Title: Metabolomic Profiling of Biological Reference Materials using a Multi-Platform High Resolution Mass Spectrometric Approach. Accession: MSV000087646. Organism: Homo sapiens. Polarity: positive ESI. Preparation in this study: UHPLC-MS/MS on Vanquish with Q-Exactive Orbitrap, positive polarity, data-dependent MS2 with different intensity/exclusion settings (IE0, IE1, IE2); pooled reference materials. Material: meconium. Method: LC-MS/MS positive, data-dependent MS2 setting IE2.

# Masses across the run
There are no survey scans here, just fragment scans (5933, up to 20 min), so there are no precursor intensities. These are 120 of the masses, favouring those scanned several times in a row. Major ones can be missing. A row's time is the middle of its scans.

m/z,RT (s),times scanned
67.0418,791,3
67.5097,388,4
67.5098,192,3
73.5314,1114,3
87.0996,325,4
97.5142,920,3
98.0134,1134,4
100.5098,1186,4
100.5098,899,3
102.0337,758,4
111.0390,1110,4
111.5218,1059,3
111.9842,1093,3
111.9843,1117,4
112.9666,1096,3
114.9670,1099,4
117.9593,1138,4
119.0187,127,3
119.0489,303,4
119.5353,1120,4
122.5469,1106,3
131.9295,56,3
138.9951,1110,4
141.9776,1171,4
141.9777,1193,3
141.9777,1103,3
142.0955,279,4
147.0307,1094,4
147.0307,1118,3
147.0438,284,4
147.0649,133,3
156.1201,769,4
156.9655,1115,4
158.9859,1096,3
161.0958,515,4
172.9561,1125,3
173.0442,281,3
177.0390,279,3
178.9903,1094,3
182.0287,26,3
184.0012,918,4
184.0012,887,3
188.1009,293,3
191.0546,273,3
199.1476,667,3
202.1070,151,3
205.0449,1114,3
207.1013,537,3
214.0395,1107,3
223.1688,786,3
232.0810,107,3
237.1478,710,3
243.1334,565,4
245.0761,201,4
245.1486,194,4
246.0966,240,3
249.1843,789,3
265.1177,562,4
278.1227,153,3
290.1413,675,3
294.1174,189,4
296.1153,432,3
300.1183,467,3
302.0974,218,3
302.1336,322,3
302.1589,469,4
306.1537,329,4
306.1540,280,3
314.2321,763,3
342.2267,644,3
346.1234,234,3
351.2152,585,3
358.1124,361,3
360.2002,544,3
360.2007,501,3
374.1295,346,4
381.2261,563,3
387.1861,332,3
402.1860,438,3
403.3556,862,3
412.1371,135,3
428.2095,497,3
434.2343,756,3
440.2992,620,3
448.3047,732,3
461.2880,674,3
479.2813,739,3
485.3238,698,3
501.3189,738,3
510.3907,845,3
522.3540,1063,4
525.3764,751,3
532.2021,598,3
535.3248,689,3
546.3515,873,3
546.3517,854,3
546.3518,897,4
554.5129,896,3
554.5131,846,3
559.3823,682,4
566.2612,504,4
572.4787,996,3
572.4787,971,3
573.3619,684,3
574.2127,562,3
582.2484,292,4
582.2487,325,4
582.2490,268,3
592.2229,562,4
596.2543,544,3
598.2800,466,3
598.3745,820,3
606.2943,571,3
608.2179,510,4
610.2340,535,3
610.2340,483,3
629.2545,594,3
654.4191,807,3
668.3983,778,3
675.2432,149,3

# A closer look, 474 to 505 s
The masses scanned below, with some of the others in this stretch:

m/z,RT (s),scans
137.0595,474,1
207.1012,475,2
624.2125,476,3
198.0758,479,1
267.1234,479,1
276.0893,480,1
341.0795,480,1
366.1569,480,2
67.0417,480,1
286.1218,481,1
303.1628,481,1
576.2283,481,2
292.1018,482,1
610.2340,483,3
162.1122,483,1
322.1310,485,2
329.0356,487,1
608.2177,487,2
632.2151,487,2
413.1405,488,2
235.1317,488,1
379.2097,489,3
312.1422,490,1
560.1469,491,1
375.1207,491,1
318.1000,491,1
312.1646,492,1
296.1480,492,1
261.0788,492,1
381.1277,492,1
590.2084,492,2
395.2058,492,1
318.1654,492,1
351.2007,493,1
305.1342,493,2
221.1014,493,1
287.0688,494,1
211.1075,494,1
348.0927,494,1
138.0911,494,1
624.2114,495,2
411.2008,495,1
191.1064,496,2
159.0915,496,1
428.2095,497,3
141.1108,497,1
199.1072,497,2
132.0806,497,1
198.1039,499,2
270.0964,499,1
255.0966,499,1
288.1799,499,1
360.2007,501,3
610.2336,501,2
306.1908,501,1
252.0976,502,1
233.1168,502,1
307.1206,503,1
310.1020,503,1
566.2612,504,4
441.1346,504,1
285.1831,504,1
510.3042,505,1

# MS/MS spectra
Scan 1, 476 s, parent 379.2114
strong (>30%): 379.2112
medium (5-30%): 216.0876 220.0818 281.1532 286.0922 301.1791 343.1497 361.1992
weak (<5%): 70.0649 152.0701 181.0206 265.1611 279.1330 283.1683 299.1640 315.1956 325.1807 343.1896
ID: Neutral losses: 2 H2O to 343.1896, 3 H2O to 325.1807, CH2O2 + H2O to 315.1956. Fragments with one fitting formula: 152.0701 C8H10NO2+, 70.0649 C4H8N+.

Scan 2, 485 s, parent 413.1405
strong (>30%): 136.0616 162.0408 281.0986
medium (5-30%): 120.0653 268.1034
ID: Formula C15H20N6O8, ion [M+H]+. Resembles N6-Threonylcarbamoyladenosine (c1nc2c(NC(=O)NC(C(=O)O)C(C)O)ncnc2n1C1OC(CO)C(O)C1O) but not peak for peak; possibly an isomer.

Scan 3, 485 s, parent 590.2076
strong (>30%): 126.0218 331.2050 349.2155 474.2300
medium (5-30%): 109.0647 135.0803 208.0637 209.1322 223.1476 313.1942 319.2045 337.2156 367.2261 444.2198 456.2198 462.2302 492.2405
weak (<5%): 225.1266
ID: Fragment formulas: 462.2302 C25H36NO5S+, 349.2155 C24H29O2+, 331.2050 C24H27O+, 126.0218 C2H8NO3S+. The ion is C26H40NO10S2+. Class: Steroids and steroid derivatives.

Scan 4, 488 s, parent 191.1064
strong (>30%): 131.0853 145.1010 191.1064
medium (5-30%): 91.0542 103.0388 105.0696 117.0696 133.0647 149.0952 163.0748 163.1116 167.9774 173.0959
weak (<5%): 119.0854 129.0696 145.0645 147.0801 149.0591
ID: Fragments: 173.0959 C12H13O+, 145.1010 C11H13+, 133.0647 C9H9O+, 131.0853 C10H11+. The ion is C12H15O2+.
Chance of each structure: CCC=Cc1oc(O)c2c1CCC=C2 as [M+H]+ (9%); O=C1CC2CCC(=O)C2CC=CCCO1 as [M+H-H2O]+ (5%); O=C(O)CCCCCCC1=CC=CC1=O as [M+H-H2O]+ (in silico) (4%); other (82%)

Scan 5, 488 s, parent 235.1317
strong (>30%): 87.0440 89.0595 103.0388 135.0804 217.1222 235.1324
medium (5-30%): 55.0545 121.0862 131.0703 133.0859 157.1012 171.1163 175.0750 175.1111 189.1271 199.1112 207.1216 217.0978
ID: Tentative composition C14H19O3+.

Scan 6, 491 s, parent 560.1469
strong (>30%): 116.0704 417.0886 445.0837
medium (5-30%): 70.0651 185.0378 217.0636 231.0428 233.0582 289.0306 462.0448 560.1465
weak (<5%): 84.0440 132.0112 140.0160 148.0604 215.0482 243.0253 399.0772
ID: Fragments with one fitting formula: 116.0704 C5H10NO2+, 70.0651 C4H8N+.

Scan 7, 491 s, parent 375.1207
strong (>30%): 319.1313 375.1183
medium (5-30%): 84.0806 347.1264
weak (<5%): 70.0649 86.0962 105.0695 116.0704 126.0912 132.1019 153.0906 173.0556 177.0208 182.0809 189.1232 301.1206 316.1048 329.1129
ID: Formula candidates: C15H23N2O7S+ 0.48; C18H20ClN4O3+ 0.13; C17H20N4O4P+ 0.10. Neutral losses: CO to 347.1264. Fragments with one fitting formula: 126.0912 C7H12NO+, 116.0704 C5H10NO2+, 86.0962 C5H12N+, 84.0806 C5H10N+.

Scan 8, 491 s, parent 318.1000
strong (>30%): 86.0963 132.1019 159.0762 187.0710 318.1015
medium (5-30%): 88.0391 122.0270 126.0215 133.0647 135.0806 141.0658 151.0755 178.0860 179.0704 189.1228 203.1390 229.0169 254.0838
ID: Formula candidates: C10H22N3NaO3PS+ 0.12. Neutral losses: CH2O2 + H2O to 254.0838. Fragments with one fitting formula: 151.0755 C9H11O2+, 135.0806 C9H11O+, 132.1019 C6H14NO2+, 88.0391 C3H6NO2+, 86.0963 C5H12N+.

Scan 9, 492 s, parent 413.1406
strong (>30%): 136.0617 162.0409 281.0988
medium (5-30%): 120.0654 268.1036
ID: Neutral formula C15H20N6O8 ([M+H]+); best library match N6-Threonylcarbamoyladenosine, SMILES CC(O)C(NC(=O)Nc1ncnc2c1ncn2C1OC(CO)C(O)C1O)C(=O)O.

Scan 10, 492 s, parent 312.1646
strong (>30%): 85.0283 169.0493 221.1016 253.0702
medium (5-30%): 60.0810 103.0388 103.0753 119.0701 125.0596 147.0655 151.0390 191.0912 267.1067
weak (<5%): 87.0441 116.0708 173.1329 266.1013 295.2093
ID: Neutral losses: C2H7N to 267.1067, C3H9NO2 to 221.1016. Fragments with one fitting formula: 119.0701 C5H11O3+, 103.0753 C5H11O2+, 103.0388 C4H7O3+, 85.0283 C4H5O2+, 60.0810 C3H10N+.

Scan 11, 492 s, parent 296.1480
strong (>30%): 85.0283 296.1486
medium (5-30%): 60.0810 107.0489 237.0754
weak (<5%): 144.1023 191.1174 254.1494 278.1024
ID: Peaks explained: 237.0754 C12H13O5+, 85.0283 C4H5O2+, 60.0810 C3H10N+. The ion is C15H22NO5+. Class: Fatty Acyls.
Chance of each structure for C15H21NO5 [M+H]+: 4-hydroxyphenylacetoylcarnitine, C[N+](C)(C)CC(CC(=O)[O-])OC(=O)Cc1ccc(O)cc1 (28%); C[N+](C)(C)CC(CC(=O)[O-])OC(=O)Cc1cccc(O)c1 (in silico) (3%); other (69%)

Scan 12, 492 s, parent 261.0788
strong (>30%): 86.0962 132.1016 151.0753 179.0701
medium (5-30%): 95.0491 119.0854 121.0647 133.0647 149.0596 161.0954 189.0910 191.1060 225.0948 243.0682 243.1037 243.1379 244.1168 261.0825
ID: Neutral losses: H2O to 243.0682. Fragments with one fitting formula: 151.0753 C9H11O2+, 121.0647 C8H9O+, 119.0854 C9H11+, 95.0491 C6H7O+.

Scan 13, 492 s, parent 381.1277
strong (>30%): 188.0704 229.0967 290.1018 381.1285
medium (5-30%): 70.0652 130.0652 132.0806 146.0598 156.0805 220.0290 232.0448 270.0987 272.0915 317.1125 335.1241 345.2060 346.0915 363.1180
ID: Likely formula C17H20N2O8 ([M+H]+, ion C17H21N2O8+).
Chance of each structure for C17H20N2O8 [M+H]+: O=C(O)C(Cc1c[nH]c2ccccc12)NC(=O)C1OC(O)C(O)C(O)C1O (in silico) (6%); NC(Cc1cn(C2OC(C(=O)O)C(O)C(O)C2O)c2ccccc12)C(=O)O (in silico) (4%); other (90%)

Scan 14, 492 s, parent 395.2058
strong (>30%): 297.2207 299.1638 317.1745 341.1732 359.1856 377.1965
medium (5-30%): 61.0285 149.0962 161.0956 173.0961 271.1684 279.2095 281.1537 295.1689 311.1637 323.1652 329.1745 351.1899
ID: Likely formula C21H30O7 ([M+H]+, ion C21H31O7+).

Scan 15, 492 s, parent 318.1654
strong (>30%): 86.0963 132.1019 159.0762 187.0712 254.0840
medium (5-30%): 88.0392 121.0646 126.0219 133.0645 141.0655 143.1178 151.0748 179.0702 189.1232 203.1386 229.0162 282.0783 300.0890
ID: Likely formula C13H23N3O6 ([M+H]+, ion C13H24N3O6+). Class: Polypeptides.
Chance of each structure for C13H23N3O6 [M+H]+: Asp-Ala-Leu, CC(C)CC(NC(=O)C(C)NC(=O)C(N)CC(=O)O)C(=O)O (17%); Asp-Ala-Ile, CCC(C)C(NC(=O)C(C)NC(=O)C(N)CC(=O)O)C(=O)O (11%); other (72%)

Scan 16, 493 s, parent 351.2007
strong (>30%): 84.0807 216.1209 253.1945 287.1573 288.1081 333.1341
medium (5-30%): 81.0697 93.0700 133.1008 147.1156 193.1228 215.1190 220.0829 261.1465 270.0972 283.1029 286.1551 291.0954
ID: Fragments with one fitting formula: 133.1008 C10H13+, 93.0700 C7H9+, 84.0807 C5H10N+, 81.0697 C6H9+.

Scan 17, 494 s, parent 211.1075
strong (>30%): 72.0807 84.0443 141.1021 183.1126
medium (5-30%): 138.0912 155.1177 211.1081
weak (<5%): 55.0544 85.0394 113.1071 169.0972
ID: Assigned product ions: 183.1126 C9H15N2O2+, 72.0807 C4H10N+. The ion is C10H15N2O3+. Class: Carboxylic acids and derivatives.

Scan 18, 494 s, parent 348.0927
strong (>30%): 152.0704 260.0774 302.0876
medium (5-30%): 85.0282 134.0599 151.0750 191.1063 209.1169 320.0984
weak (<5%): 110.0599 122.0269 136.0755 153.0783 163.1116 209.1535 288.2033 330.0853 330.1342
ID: Fragment formulas: 302.0876 C13H20NO3S2+, 260.0774 C11H18NO2S2+, 152.0704 C8H10NO2+. Tentative composition C14H22NO5S2+.

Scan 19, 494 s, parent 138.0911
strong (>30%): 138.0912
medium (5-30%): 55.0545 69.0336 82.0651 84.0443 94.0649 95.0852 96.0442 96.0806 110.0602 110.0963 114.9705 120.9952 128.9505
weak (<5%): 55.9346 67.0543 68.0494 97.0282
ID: Peaks explained: 110.0963 C7H12N+, 96.0442 C5H6NO+, 94.0649 C6H8N+, 69.0336 C4H5O+. The ion is C8H12NO+.

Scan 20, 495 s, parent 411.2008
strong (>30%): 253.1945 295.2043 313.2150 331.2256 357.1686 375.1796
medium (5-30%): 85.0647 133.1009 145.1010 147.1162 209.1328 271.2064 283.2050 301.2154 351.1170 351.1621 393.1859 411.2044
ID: Tentative composition C21H31O8+.

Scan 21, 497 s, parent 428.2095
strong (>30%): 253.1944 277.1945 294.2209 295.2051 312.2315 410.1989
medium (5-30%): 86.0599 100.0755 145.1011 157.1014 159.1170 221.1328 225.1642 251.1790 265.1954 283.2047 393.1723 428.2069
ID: Formula candidates: C24H31ClN3O2+ 0.71. Top candidate: [M+H]+ of C24H30ClN3O2. If C24H31ClN3O2+: assigned product ions: 410.1989 C24H29ClN3O+, 312.2315 C21H30NO+, 295.2051 C21H27O+, 277.1945 C21H25+. Neutral losses: H2O to 410.1989, H2O + NH3 to 393.1723.

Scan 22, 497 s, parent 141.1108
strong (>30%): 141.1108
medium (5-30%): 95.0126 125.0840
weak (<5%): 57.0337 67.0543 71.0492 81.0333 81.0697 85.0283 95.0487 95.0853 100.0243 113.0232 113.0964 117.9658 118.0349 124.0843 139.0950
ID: Neutral losses: NH3 to 124.0843.

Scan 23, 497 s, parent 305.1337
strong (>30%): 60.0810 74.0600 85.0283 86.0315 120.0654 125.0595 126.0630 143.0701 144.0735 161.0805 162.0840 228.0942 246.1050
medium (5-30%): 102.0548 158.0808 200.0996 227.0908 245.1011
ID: Neutral losses: C8H13NO5 to 102.0548. Fragments with one fitting formula: 161.0805 C7H13O4+, 143.0701 C7H11O3+, 120.0654 C4H10NO3+, 85.0283 C4H5O2+, 60.0810 C3H10N+.

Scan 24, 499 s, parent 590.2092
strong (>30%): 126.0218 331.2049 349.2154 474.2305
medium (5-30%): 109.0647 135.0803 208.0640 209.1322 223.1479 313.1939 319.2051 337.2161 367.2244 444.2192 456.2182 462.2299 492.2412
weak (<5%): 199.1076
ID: Fragments: 349.2154 C24H29O2+, 331.2049 C24H27O+, 126.0218 C2H8NO3S+. The ion is C26H40NO10S2+. Class: Steroids and steroid derivatives.

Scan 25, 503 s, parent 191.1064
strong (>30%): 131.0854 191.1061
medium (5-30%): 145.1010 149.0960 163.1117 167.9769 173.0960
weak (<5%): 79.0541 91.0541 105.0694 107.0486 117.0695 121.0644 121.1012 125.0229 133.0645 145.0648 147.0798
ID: Peaks explained: 145.1010 C11H13+, 131.0854 C10H11+. The ion is C12H15O2+. Possibly formed in the source.

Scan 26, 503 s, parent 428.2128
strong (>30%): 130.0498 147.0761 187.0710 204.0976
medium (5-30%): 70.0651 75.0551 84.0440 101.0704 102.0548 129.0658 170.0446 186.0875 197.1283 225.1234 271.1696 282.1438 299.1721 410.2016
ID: Peaks explained: 204.0976 C7H14N3O4+, 197.1283 C10H17N2O2+, 187.0710 C7H11N2O4+, 170.0446 C7H8NO4+, 147.0761 C5H11N2O3+, 130.0498 C5H8NO3+. Likely formula C18H29N5O7 ([M+H]+, ion C18H30N5O7+). Class: Polypeptides.

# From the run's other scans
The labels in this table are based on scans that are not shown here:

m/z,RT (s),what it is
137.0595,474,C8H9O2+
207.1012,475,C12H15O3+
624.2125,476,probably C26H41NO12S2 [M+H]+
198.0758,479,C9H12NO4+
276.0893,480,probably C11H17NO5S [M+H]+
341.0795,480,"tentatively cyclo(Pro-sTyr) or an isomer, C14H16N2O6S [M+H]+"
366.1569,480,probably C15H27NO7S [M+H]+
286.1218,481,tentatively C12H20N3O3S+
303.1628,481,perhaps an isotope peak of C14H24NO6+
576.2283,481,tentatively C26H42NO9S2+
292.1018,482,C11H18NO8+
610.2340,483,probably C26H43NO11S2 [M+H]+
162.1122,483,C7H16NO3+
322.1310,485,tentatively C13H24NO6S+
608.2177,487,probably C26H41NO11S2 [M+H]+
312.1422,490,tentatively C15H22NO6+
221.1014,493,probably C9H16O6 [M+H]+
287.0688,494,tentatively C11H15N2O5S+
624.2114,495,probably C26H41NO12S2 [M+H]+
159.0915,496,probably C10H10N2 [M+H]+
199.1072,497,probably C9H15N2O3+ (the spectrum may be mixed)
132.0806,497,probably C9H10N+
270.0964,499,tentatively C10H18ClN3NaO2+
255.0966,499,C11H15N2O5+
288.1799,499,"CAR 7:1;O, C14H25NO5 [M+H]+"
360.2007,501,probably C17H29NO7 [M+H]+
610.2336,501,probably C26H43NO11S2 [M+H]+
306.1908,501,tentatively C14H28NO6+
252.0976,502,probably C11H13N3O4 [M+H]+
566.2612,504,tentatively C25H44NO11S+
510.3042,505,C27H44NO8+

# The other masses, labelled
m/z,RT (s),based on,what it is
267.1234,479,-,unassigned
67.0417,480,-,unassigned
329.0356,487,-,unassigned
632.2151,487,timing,probably [M+Na]+ of the molecule that gives 610.2340 (C26H43NO11S2)
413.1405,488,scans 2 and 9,"putatively N6-Threonylcarbamoyladenosine, C15H20N6O8 [M+H]+"
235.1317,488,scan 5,tentatively C14H19O3+
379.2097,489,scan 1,unassigned
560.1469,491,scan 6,unassigned
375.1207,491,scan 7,unassigned
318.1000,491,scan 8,unassigned
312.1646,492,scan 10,unassigned
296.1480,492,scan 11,C15H22NO5+
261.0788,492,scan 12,unassigned
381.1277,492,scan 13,probably C17H20N2O8 [M+H]+
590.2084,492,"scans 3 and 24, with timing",probably [M+H-H2O]+ of the molecule that gives 608.2177 (C26H41NO11S2)
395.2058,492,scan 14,probably C21H30O7 [M+H]+
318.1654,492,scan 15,probably C13H23N3O6 [M+H]+
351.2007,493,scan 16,unassigned
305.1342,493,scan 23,unassigned
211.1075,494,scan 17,C10H15N2O3+
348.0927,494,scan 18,tentatively C14H22NO5S2+
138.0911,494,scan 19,C8H12NO+
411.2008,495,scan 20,tentatively C21H31O8+
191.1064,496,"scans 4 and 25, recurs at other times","C12H15O2+ (perhaps background, or a peak's tail)"
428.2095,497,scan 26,probably C18H29N5O7 [M+H]+
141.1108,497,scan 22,unassigned
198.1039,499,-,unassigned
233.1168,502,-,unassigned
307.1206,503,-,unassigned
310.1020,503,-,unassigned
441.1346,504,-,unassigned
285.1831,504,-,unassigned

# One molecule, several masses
- At 483 s, 2 masses probably come from one molecule, C26H43NO11S2: 610.2340 [M+H]+ and 632.2151 [M+Na]+.
- At 487 s, 2 masses probably come from one molecule, C26H41NO11S2: 608.2177 [M+H]+ and 590.2084 [M+H-H2O]+.